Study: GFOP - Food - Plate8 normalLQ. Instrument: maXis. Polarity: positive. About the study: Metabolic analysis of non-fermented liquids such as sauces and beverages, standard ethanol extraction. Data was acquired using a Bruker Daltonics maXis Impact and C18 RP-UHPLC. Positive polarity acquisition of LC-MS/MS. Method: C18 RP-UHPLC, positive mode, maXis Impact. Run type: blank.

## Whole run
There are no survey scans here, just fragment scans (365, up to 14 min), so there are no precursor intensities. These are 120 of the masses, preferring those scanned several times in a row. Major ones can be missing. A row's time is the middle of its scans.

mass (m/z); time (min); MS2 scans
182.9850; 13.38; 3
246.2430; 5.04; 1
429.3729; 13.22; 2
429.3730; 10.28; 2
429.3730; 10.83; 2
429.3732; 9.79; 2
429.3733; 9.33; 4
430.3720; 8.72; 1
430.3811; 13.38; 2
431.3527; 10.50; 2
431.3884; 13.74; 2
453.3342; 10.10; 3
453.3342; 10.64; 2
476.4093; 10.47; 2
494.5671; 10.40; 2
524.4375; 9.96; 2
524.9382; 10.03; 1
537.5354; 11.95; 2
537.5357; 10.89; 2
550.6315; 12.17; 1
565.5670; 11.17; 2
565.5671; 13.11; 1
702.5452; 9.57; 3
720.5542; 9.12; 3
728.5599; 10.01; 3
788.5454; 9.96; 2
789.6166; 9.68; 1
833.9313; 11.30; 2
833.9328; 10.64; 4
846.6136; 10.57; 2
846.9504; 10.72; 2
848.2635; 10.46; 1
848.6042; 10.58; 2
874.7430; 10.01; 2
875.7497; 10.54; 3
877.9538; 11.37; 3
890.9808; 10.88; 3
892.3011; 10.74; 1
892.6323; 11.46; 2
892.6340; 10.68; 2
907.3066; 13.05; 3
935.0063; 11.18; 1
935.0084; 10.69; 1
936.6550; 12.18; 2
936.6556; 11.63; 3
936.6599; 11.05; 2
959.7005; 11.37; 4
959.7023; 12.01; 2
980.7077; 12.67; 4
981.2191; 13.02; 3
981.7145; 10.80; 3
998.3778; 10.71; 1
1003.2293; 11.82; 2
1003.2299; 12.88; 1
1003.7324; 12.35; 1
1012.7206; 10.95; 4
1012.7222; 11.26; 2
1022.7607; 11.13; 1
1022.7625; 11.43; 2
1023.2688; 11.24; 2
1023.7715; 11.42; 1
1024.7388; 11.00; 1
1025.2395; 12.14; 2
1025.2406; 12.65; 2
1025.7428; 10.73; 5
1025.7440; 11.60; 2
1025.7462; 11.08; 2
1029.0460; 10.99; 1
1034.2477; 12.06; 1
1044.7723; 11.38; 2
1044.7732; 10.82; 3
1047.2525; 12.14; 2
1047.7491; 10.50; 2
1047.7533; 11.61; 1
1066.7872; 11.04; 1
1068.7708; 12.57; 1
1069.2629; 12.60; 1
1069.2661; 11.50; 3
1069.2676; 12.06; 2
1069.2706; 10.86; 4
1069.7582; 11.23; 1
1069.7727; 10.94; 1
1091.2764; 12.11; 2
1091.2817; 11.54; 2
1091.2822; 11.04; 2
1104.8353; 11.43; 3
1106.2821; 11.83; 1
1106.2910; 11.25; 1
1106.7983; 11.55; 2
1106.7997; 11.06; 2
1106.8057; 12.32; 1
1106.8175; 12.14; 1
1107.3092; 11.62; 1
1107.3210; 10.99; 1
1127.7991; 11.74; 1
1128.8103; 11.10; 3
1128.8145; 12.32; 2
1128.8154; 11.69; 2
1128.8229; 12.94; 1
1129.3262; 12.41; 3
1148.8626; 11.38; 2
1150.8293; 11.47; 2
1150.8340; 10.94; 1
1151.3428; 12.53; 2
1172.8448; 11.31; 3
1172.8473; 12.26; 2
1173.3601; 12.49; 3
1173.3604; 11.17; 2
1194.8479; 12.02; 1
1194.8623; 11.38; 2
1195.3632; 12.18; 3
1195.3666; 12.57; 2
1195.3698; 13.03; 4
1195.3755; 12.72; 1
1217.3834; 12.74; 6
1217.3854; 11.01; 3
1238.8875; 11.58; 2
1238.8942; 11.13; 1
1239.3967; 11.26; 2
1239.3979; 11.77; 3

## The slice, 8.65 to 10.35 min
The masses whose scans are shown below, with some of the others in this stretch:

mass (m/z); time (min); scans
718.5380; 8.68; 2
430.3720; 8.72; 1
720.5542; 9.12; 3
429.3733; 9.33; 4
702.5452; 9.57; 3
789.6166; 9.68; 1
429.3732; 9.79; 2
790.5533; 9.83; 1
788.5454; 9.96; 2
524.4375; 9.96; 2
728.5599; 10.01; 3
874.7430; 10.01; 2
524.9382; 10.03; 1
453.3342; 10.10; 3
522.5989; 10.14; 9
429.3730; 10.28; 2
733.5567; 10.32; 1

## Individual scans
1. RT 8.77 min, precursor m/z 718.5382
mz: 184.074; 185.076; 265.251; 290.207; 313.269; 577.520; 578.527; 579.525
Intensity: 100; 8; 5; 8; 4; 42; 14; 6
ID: Tentative composition C39H77NO8P+. (p = 0.81).
Peak assignments:
  578.527 = C33H73NO4P+
  577.520 = C37H69O4+
  265.251 = C18H33O+
  184.074 = C5H15NO4P+

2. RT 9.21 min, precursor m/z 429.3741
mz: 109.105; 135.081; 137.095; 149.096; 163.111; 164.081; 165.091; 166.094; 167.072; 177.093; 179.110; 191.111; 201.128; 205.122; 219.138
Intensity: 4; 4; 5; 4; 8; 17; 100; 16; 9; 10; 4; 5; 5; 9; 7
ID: The ion is C29H49O2+. This scan alone may not settle the call. (p = 0.96).
Peak assignments:
  219.138 = C14H19O2+
  205.122 = C13H17O2+
  201.128 = C14H17O+
  165.091 = C10H13O2+
  149.096 = C10H13O+
  135.081 = C9H11O+

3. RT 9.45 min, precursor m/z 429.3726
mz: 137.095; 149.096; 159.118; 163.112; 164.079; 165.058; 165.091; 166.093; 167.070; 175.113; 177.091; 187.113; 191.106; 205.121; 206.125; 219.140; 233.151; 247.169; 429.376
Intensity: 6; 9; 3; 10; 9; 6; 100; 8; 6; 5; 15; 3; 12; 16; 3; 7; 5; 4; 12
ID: Tentative composition C29H49O2+. (p = 0.58).
Peak assignments:
  429.376 = C29H49O2+ (precursor)
  205.121 = C13H17O2+
  191.106 = C12H15O2+
  177.091 = C11H13O2+
  165.091 = C10H13O2+
  163.112 = C11H15O+
  149.096 = C10H13O+
  137.095 = C9H13O+

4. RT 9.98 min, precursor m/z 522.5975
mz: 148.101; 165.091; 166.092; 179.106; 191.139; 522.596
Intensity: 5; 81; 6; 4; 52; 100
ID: The ion is C36H76N+. This scan alone may not settle the call. Some main peaks are unassigned, so the spectrum may be mixed.

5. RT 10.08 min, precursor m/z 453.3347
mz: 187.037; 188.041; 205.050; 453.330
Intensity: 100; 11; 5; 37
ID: Tentative composition C28H46NaO3+. (p = 0.58).
Chance of each structure for C28H46O3 [M+Na]+:
  11% Cc1c(O)cc2c(c1C=O)OC(C)(CCCC(C)CCCC(C)CCCC(C)C)CC2
  10% Cc1cc(O)c(C=O)c2c1OC(C)(CCCC(C)CCCC(C)CCCC(C)C)CC2
  6% CC(=O)c1c(O)ccc2c1OC(C)(CCCC(C)CCCC(C)CCCC(C)C)CC2
  4% CC(=O)c1cc2c(cc1O)OC(C)(CCCC(C)CCCC(C)CCCC(C)C)CC2
  69% other
Peak assignments:
  453.330 = C28H46NaO3+ (precursor)
  187.037 = C9H8NaO3+

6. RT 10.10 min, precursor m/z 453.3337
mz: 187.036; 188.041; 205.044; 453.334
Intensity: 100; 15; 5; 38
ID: Tentative composition C28H46NaO3+. (p = 0.58).
Chance of each structure for C28H46O3 [M+Na]+:
  11% Cc1c(O)cc2c(c1C=O)OC(C)(CCCC(C)CCCC(C)CCCC(C)C)CC2
  10% Cc1cc(O)c(C=O)c2c1OC(C)(CCCC(C)CCCC(C)CCCC(C)C)CC2
  6% CC(=O)c1c(O)ccc2c1OC(C)(CCCC(C)CCCC(C)CCCC(C)C)CC2
  4% CC(=O)c1cc2c(cc1O)OC(C)(CCCC(C)CCCC(C)CCCC(C)C)CC2
  69% other
Peak assignments:
  453.334 = C28H46NaO3+ (precursor)
  187.036 = C9H8NaO3+

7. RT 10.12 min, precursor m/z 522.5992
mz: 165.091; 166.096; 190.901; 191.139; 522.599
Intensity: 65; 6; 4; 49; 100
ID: Tentative composition C36H76N+. This scan alone may not settle the call. Some main peaks are unassigned, so the spectrum may be mixed.

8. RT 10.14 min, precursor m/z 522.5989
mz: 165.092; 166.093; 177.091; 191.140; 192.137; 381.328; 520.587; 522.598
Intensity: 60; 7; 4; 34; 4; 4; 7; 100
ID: Tentative composition C36H76N+. This scan alone may not settle the call.

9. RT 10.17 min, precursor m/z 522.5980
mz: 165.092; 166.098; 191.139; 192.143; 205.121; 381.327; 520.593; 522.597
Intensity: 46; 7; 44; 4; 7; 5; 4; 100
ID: The ion is C36H76N+. This scan alone may not settle the call.

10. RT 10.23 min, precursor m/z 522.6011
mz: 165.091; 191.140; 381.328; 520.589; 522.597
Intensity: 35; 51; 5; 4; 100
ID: Tentative composition C36H76N+. This scan alone may not settle the call.

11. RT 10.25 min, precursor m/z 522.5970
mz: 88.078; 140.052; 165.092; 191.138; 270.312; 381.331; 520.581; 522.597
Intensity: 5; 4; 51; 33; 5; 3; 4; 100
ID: The ion is C36H76N+. This scan alone may not settle the call.

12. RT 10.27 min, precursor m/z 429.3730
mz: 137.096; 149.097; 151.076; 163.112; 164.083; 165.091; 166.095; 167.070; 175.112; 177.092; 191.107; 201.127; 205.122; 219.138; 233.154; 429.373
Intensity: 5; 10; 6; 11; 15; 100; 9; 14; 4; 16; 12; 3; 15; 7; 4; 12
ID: C29H49O2+; most likely C29H48O2 as [M+H]+. No structure assigned. (p = 0.73). Likely class: Prenol lipids.
Peak assignments:
  429.373 = C29H49O2+ (precursor)
  233.154 = C15H21O2+
  219.138 = C14H19O2+
  205.122 = C13H17O2+
  191.107 = C12H15O2+
  177.092 = C11H13O2+
  165.091 = C10H13O2+
  164.083 = C10H12O2+•
  163.112 = C11H15O+
  151.076 = C9H11O2+
  149.097 = C10H13O+
  137.096 = C9H13O+

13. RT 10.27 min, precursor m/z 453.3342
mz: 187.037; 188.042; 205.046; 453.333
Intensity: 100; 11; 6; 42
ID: Tentative composition C28H46NaO3+. (p = 0.58).
Chance of each structure for C28H46O3 [M+Na]+:
  11% Cc1c(O)cc2c(c1C=O)OC(C)(CCCC(C)CCCC(C)CCCC(C)C)CC2
  10% Cc1cc(O)c(C=O)c2c1OC(C)(CCCC(C)CCCC(C)CCCC(C)C)CC2
  6% CC(=O)c1c(O)ccc2c1OC(C)(CCCC(C)CCCC(C)CCCC(C)C)CC2
  4% CC(=O)c1cc2c(cc1O)OC(C)(CCCC(C)CCCC(C)CCCC(C)C)CC2
  69% other
Peak assignments:
  453.333 = C28H46NaO3+ (precursor)
  187.037 = C9H8NaO3+

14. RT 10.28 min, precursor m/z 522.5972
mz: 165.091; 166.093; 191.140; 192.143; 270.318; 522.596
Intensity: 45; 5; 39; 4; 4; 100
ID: Tentative composition C36H76N+. This scan alone may not settle the call.

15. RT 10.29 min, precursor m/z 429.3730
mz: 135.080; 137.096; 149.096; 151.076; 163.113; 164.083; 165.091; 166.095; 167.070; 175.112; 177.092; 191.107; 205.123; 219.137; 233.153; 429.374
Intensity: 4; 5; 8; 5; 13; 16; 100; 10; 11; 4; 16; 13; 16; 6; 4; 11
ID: C29H49O2+; most likely C29H48O2 as [M+H]+. No structure assigned. (p = 0.74). Likely class: Prenol lipids.
Peak assignments:
  429.374 = C29H49O2+ (precursor)
  219.137 = C14H19O2+
  205.123 = C13H17O2+
  191.107 = C12H15O2+
  177.092 = C11H13O2+
  175.112 = C12H15O+
  165.091 = C10H13O2+
  164.083 = C10H12O2+•
  163.113 = C11H15O+
  151.076 = C9H11O2+
  149.096 = C10H13O+
  137.096 = C9H13O+

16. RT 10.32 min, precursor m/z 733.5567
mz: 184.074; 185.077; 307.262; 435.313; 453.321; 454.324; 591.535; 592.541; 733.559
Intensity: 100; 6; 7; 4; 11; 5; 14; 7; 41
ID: The ion is C40H79NO8P+. (p = 0.91) Likely class: Glycerophospholipids. What was isolated is the M+1 isotope of that ion.

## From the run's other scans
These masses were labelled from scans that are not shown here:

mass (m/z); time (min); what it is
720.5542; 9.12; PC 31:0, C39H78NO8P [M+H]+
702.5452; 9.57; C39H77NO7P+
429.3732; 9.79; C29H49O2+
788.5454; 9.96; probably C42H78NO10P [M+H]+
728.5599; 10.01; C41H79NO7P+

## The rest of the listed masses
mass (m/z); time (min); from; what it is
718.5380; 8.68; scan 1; tentatively C39H77NO8P+
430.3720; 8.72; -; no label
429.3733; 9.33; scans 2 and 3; probably C29H49O2+
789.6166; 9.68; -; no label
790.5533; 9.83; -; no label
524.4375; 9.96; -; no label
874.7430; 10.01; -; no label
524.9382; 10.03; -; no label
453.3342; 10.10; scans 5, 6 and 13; tentatively C28H46NaO3+
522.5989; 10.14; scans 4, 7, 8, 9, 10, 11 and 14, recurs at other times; probably C36H76N+ (the spectrum may be mixed) (perhaps background, or a peak's tail)
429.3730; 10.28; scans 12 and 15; probably C29H48O2 [M+H]+
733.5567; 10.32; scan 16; perhaps an isotope peak of C40H79NO8P+